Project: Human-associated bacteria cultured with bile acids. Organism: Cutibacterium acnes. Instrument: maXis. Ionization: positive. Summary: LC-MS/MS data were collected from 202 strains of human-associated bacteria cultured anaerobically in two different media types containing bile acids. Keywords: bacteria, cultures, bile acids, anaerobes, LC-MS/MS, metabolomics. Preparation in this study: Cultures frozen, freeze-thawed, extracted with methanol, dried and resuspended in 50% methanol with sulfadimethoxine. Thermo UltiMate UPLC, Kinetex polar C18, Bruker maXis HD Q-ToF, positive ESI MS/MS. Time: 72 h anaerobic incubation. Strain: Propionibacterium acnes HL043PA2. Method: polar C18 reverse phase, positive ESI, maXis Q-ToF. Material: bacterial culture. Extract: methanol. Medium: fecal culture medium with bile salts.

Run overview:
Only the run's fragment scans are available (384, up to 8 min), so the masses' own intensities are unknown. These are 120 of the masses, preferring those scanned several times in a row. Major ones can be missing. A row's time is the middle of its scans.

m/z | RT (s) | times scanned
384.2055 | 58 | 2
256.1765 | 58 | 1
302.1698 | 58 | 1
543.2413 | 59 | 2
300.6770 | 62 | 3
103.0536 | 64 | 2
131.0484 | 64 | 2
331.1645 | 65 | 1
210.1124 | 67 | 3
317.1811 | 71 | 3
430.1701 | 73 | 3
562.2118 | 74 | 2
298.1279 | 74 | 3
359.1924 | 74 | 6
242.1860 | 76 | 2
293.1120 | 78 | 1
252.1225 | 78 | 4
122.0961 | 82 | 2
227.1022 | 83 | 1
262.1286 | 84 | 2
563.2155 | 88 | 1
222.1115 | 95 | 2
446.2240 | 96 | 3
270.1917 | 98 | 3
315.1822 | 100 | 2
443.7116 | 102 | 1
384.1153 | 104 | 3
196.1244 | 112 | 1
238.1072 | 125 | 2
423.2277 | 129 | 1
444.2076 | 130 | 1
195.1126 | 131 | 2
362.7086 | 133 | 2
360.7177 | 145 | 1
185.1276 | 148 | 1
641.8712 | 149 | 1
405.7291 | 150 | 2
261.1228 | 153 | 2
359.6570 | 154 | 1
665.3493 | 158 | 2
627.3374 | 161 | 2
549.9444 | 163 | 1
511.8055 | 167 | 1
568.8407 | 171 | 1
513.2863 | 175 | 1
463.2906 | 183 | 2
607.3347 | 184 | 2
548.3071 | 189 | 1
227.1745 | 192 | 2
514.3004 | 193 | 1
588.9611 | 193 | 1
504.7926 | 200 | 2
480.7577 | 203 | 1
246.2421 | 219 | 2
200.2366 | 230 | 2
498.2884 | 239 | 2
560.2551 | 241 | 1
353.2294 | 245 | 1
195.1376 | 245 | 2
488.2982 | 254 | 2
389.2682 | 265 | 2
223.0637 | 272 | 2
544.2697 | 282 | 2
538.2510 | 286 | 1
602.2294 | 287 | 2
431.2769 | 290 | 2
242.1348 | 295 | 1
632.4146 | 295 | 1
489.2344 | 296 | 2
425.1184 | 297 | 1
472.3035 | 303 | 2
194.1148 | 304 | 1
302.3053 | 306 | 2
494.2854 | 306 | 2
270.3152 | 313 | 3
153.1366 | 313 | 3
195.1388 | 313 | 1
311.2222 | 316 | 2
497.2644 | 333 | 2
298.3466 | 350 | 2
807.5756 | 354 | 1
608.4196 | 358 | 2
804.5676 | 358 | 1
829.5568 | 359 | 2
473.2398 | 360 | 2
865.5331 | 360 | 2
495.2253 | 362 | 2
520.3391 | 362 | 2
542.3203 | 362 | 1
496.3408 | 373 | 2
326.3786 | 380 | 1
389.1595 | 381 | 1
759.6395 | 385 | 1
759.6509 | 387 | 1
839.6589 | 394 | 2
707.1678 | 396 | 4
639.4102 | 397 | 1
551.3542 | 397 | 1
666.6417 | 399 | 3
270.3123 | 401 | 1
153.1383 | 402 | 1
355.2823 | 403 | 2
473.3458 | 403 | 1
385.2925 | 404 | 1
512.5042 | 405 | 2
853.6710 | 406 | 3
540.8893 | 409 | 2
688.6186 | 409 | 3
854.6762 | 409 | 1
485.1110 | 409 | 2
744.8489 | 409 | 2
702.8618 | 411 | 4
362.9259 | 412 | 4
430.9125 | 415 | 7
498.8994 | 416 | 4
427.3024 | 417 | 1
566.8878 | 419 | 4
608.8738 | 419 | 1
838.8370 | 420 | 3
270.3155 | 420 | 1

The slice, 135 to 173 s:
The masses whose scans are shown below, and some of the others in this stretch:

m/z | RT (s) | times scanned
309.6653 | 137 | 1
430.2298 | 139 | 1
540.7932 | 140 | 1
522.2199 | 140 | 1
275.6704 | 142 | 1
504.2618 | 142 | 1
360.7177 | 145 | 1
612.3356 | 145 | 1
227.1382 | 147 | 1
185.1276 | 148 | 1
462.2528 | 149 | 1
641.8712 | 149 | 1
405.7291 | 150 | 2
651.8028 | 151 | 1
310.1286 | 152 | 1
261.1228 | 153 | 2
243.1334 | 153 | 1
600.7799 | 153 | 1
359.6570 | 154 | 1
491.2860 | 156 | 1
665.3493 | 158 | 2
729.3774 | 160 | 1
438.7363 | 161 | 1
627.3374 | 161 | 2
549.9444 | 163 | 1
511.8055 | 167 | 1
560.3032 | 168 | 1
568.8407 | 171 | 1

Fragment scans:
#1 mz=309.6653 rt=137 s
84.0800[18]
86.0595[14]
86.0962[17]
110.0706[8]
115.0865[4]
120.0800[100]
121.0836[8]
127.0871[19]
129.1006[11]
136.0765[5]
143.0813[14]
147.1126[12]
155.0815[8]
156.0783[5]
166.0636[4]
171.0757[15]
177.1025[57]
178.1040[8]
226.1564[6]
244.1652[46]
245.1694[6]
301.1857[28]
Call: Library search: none. Formula: undetermined. By mass alone: 86.0962 C5H12N+, 86.0595 C4H8NO+, 84.0800 C5H10N+. Possible markers: 86.0962 (leucine or isoleucine immonium), 84.0800 (lysine or pipecolate immonium).

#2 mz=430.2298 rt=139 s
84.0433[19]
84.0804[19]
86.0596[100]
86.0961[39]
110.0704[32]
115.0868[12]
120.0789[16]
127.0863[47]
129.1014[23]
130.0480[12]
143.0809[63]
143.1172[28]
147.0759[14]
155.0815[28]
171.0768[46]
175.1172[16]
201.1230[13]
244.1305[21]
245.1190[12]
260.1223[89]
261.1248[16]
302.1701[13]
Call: Best ion formula, uncertain: C18H32N5O7+.
Annotated peaks: m/z 84.0804 C5H10N+; m/z 86.0596 C4H8NO+; m/z 86.0961 C5H12N+; m/z 110.0704 C5H8N3+; m/z 115.0868 C5H11N2O+; m/z 127.0863 C6H11N2O+; m/z 129.1014 C6H13N2O+; m/z 143.0809 C6H11N2O2+; m/z 143.1172 C7H15N2O+; m/z 147.0759 C5H11N2O3+; m/z 155.0815 C7H11N2O2+; m/z 171.0768 C7H11N2O3+; m/z 201.1230 C9H17N2O3+; m/z 302.1701 C13H24N3O5+

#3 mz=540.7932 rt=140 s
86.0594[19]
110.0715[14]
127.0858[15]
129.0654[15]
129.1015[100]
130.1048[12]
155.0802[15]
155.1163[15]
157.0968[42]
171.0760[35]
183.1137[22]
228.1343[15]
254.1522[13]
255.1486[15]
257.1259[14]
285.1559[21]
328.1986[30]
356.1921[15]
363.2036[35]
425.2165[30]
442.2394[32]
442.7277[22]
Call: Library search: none. Formula: undetermined. By mass alone: 171.0760 C7H11N2O3+, 129.0654 C5H9N2O2+, 86.0594 C4H8NO+.

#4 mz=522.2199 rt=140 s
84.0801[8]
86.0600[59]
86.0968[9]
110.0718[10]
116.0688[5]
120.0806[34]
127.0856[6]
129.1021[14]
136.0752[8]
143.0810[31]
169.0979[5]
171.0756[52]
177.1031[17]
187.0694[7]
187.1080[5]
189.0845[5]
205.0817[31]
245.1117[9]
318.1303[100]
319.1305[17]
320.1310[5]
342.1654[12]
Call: Ion C23H32N5O9+, likely [M+H]+ of C23H31N5O9; structure open.
Annotated peaks: m/z 84.0801 C5H10N+; m/z 86.0600 C4H8NO+; m/z 86.0968 C5H12N+; m/z 110.0718 C5H8N3+; m/z 120.0806 C8H10N+; m/z 129.1021 C6H13N2O+; m/z 136.0752 C8H10NO+; m/z 143.0810 C6H11N2O2+; m/z 169.0979 C8H13N2O2+; m/z 171.0756 C7H11N2O3+; m/z 177.1031 C10H13N2O+; m/z 187.1080 C8H15N2O3+; m/z 205.0817 C7H13N2O5+; m/z 318.1303 C12H20N3O7+; m/z 319.1305 C16H19N2O5+; m/z 342.1654 C15H24N3O6+
Candidates for C23H31N5O9 [M+H]+, with the chance of each: NCC(=O)NC(Cc1ccccc1)C(=O)N1CC(O)CC1C(=O)NCC(=O)NC(CCC(=O)O)C(=O)O (in silico), p=15%; other, p=85%

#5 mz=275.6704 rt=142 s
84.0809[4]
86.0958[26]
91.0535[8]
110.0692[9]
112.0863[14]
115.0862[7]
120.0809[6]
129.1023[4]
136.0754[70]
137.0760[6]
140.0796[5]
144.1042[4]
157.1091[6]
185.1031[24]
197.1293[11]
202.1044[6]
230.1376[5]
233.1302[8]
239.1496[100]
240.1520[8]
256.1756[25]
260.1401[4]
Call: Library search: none. Formula: undetermined.

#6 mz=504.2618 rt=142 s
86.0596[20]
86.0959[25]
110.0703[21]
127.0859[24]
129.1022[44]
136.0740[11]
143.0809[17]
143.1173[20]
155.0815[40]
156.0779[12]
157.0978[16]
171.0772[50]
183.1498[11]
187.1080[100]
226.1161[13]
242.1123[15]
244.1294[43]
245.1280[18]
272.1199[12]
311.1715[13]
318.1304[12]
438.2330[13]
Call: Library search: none. Formula: undetermined. By mass alone: 143.0809 C6H11N2O2+, 110.0703 C5H8N3+, 86.0959 C5H12N+, 86.0596 C4H8NO+. Possible markers: 110.0703 (histidine immonium), 86.0959 (leucine or isoleucine immonium).

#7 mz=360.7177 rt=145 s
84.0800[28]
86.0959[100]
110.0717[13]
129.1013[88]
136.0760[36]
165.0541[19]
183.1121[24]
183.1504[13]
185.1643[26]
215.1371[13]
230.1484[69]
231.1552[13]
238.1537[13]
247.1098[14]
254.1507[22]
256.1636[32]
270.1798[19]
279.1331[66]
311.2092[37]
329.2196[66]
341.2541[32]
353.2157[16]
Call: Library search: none. Formula: undetermined. By mass alone: 136.0760 C8H10NO+, 86.0959 C5H12N+, 84.0800 C5H10N+. Possible markers: 136.0760 (tyrosine immonium), 86.0959 (leucine or isoleucine immonium), 84.0800 (lysine or pipecolate immonium).

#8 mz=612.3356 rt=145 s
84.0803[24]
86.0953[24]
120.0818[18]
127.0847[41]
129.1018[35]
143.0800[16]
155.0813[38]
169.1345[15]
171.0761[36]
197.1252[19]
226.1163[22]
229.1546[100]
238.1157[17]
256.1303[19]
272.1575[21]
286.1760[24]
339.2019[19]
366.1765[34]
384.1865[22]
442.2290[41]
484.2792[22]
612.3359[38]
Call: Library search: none. Formula: undetermined. By mass alone: 171.0761 C7H11N2O3+, 169.1345 C9H17N2O+, 84.0803 C5H10N+. Possible markers: 84.0803 (lysine or pipecolate immonium).

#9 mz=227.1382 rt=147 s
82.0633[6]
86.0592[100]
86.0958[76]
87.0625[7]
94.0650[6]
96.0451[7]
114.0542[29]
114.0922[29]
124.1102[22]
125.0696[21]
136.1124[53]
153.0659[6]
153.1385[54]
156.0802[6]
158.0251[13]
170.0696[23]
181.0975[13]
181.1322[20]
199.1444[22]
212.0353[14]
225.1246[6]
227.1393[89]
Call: Level 3: C11H18N2O3 | [M+H]+ | cyclo(L-Leu-L-4-Hyp) or isomer | CC(C)CC1NC(=O)C2CC(O)CN2C1=O.
Annotated peaks: m/z 86.0592 C4H8NO+; m/z 86.0958 C5H12N+; m/z 114.0542 C5H8NO2+; m/z 114.0922 C6H12NO+; m/z 136.1124 C9H14N+ (loss of C2H5NO3); m/z 153.1385 C9H17N2+ (loss of C2H2O3); m/z 170.0696 C7H10N2O3+•; m/z 199.1444 C10H19N2O2+ (loss of CO); m/z 227.1393 C11H19N2O3+ precursor

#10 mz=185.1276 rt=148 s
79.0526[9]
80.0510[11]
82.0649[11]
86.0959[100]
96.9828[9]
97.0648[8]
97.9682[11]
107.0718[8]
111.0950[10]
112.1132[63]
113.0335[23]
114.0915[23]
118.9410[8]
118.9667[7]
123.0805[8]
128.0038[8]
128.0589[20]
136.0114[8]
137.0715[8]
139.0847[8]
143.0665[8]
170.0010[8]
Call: Ion C9H17N2O2+, likely [M+H]+ of C9H16N2O2; structure open. A better scan would help confirm this.
Annotated peaks: m/z 82.0649 C5H8N+; m/z 86.0959 C5H12N+ (loss of C4H5NO2); m/z 97.0648 C6H9O+ (loss of C3H8N2O); m/z 114.0915 C6H12NO+ (loss of C3H5NO); m/z 123.0805 C8H11O+ (loss of CH6N2O); m/z 137.0715 C7H9N2O+

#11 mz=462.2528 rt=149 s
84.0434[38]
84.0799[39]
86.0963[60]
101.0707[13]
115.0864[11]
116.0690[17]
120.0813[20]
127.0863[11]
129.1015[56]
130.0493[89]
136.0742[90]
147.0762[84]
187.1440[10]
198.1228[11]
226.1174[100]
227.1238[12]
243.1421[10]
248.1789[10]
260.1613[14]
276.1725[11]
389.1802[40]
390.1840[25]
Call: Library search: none. Formula: undetermined. By mass alone: 147.0762 C5H11N2O3+, 130.0493 C5H8NO3+, 120.0813 C8H10N+, 115.0864 C5H11N2O+, 101.0707 C4H9N2O+, 86.0963 C5H12N+, 84.0799 C5H10N+, 84.0434 C4H6NO+. Possible markers: 120.0813 (phenylalanine immonium), 86.0963 (leucine or isoleucine immonium), 84.0799 (lysine or pipecolate immonium).

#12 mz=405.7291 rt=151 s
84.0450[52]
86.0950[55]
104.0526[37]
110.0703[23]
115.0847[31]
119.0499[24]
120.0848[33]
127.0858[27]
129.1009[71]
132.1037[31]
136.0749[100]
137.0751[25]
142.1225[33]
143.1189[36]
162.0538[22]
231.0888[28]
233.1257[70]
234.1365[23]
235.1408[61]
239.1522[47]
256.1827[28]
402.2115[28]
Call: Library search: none. Formula: undetermined. By mass alone: 110.0703 C5H8N3+, 84.0450 C4H6NO+. Possible markers: 110.0703 (histidine immonium), 84.0450 (glutamate or glutamine fragment).

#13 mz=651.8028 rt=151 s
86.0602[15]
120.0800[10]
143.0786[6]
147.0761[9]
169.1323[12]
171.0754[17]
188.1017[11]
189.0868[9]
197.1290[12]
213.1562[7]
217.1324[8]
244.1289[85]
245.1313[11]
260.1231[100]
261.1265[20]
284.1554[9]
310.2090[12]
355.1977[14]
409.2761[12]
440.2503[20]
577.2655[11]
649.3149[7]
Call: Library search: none. Formula: undetermined. By mass alone: 147.0761 C5H11N2O3+, 120.0800 C8H10N+, 86.0602 C4H8NO+.

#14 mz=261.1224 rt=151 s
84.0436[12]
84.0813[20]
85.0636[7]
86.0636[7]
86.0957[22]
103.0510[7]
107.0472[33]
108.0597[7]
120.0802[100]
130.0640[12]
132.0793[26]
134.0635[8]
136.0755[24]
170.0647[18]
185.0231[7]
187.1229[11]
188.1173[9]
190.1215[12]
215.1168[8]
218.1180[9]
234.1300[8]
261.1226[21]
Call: Best ion formula, uncertain: C14H17N2O3+.
Annotated peaks: m/z 84.0436 C4H6NO+; m/z 84.0813 C5H10N+; m/z 86.0957 C5H12N+; m/z 103.0510 C3H7N2O2+; m/z 120.0802 C8H10N+; m/z 136.0755 C8H10NO+; m/z 187.1229 C12H15N2+ (loss of C2H2O3); m/z 190.1215 C12H16NO+ (loss of C2HNO2); m/z 215.1168 C13H15N2O+ (loss of CH2O2); m/z 218.1180 C13H16NO2+ (loss of HNCO); m/z 261.1226 C14H17N2O3+ precursor

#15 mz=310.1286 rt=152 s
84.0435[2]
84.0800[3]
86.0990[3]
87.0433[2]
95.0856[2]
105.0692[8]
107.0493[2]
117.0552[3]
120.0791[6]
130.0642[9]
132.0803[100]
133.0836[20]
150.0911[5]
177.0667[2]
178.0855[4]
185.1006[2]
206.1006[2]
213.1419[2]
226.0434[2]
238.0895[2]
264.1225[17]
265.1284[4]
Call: Ion C15H20NO6+, likely [M+H]+ of C15H19NO6; structure open.
Annotated peaks: m/z 105.0692 C8H9+; m/z 130.0642 C9H8N+; m/z 132.0803 C9H10N+; m/z 150.0911 C9H12NO+; m/z 178.0855 C10H12NO2+; m/z 264.1225 C14H18NO4+ (loss of CH2O2)

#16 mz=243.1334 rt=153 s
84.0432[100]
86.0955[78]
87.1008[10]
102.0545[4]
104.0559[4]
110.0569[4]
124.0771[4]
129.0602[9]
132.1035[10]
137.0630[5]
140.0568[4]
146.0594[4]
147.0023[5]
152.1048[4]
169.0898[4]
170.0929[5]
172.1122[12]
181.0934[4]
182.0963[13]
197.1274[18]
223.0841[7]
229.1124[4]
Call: Best ion formula, uncertain: C11H19N2O4+.

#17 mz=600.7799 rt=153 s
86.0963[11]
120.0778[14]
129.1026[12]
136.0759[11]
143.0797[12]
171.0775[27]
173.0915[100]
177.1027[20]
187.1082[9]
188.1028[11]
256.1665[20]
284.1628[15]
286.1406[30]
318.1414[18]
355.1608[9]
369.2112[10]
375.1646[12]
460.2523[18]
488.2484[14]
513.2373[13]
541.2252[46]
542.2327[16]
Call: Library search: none. Formula: undetermined. By mass alone: 173.0915 C7H13N2O3+, 136.0759 C8H10NO+, 129.1026 C6H13N2O+, 86.0963 C5H12N+.

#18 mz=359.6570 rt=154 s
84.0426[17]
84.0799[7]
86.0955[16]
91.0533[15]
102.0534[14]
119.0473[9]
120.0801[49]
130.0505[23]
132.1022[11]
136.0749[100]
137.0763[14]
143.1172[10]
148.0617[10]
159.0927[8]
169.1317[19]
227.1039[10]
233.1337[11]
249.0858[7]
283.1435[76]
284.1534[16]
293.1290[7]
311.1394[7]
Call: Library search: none. Formula: undetermined. By mass alone: 132.1022 C6H14NO2+, 130.0505 C5H8NO3+, 120.0801 C8H10N+, 86.0955 C5H12N+, 84.0799 C5H10N+. Possible markers: 120.0801 (phenylalanine immonium), 86.0955 (leucine or isoleucine immonium).

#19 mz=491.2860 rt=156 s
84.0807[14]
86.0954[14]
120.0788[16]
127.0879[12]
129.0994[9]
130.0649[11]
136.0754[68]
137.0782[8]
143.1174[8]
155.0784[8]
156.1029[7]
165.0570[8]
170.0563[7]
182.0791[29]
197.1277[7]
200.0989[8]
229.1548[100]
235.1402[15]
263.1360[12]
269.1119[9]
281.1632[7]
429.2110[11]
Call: Best ion formula, uncertain: C25H39N4O6+.
Annotated peaks: m/z 84.0807 C5H10N+; m/z 130.0649 C9H8N+; m/z 136.0754 C8H10NO+; m/z 143.1174 C7H15N2O+; m/z 170.0563 C6H8N3O3+; m/z 197.1277 C10H17N2O2+; m/z 229.1548 C11H21N2O3+; m/z 235.1402 C8H19N4O4+; m/z 263.1360 C9H19N4O5+; m/z 269.1119 C12H17N2O5+; m/z 281.1632 C18H21N2O+; m/z 429.2110 C22H29N4O5+
Candidates for C25H38N4O6 [M+H]+, with the chance of each: tyrosyl-l-valyl-l-prolyl-l-leucine, CC(C)CC(NC(=O)C1CCCN1C(=O)C(NC(=O)C(N)Cc1ccc(O)cc1)C(C)C)C(=O)O, p=32%; other, p=68%

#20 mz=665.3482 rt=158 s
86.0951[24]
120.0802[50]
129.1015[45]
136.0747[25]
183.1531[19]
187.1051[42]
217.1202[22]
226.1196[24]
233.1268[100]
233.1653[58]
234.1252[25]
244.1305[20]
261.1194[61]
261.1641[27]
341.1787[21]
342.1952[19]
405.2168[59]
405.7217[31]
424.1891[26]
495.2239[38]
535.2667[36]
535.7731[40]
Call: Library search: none. Formula: undetermined. By mass alone: 120.0802 C8H10N+. Possible markers: 120.0802 (phenylalanine immonium).

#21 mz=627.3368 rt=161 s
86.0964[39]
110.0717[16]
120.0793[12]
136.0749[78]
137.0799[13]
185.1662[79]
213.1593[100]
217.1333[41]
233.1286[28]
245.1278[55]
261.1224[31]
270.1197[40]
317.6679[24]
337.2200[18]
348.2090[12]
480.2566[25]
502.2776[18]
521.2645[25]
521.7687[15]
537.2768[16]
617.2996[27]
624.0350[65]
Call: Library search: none. Formula: undetermined. By mass alone: 86.0964 C5H12N+. Possible markers: 86.0964 (leucine or isoleucine immonium).

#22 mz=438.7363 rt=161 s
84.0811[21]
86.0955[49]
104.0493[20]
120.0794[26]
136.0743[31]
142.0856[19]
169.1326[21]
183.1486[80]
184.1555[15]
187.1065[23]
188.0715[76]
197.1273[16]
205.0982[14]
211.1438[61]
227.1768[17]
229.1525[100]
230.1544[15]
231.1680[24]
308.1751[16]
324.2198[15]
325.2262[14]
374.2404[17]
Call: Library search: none. Formula: undetermined. By mass alone: 104.0493 C7H6N+, 86.0955 C5H12N+, 84.0811 C5H10N+. Possible markers: 86.0955 (leucine or isoleucine immonium), 84.0811 (lysine or pipecolate immonium).

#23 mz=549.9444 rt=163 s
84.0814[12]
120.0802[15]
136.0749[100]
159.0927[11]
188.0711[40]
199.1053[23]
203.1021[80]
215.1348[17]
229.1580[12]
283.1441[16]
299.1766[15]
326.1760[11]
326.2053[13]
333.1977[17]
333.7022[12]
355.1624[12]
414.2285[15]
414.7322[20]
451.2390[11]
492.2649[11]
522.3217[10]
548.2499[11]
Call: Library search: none. Formula: undetermined. By mass alone: 120.0802 C8H10N+, 84.0814 C5H10N+. Possible markers: 120.0802 (phenylalanine immonium).

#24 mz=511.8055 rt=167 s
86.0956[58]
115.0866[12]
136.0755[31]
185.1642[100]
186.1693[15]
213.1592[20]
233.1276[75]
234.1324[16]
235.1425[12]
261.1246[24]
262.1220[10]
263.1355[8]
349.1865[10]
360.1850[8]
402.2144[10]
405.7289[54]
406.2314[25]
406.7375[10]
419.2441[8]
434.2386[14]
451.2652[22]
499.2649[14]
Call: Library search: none. Formula: undetermined. By mass alone: 115.0866 C5H11N2O+, 86.0956 C5H12N+. Possible markers: 86.0956 (leucine or isoleucine immonium).

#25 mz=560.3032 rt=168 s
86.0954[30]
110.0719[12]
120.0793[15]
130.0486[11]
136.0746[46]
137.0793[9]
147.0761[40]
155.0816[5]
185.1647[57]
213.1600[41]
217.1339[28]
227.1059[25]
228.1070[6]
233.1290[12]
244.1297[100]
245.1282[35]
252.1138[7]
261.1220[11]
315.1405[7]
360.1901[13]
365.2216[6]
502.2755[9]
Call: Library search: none. Formula: undetermined. By mass alone: 147.0761 C5H11N2O3+.

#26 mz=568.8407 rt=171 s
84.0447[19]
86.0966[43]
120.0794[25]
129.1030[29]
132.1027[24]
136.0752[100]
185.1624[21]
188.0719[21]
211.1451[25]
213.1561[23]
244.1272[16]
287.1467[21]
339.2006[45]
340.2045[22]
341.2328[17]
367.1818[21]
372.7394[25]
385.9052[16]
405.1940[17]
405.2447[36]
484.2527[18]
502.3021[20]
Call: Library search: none. Formula: undetermined. By mass alone: 132.1027 C6H14NO2+, 129.1030 C6H13N2O+, 86.0966 C5H12N+, 84.0447 C4H6NO+. Possible markers: 86.0966 (leucine or isoleucine immonium), 84.0447 (glutamate or glutamine fragment).

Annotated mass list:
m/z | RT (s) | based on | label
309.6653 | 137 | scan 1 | not assigned
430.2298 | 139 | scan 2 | tentatively C18H32N5O7+
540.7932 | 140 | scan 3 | not assigned
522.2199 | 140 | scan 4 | probably C23H31N5O9 [M+H]+
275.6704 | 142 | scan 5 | not assigned
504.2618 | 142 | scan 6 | not assigned
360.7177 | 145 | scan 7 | not assigned
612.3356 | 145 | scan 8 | not assigned
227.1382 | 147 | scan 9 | tentatively cyclo(L-Leu-L-4-Hyp) or an isomer, C11H18N2O3 [M+H]+
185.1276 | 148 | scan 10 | probably C9H16N2O2 [M+H]+
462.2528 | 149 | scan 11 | not assigned
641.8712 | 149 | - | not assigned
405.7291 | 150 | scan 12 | not assigned
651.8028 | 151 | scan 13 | not assigned
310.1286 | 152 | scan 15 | probably C15H19NO6 [M+H]+
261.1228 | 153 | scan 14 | tentatively C14H17N2O3+
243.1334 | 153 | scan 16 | tentatively C11H19N2O4+
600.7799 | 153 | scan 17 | not assigned
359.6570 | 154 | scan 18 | not assigned
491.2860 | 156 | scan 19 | tentatively C25H39N4O6+
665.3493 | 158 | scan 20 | not assigned
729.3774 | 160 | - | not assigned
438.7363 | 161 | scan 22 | not assigned
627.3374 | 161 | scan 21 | not assigned
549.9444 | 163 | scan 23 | not assigned
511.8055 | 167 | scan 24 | not assigned
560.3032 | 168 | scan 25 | not assigned
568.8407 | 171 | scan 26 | not assigned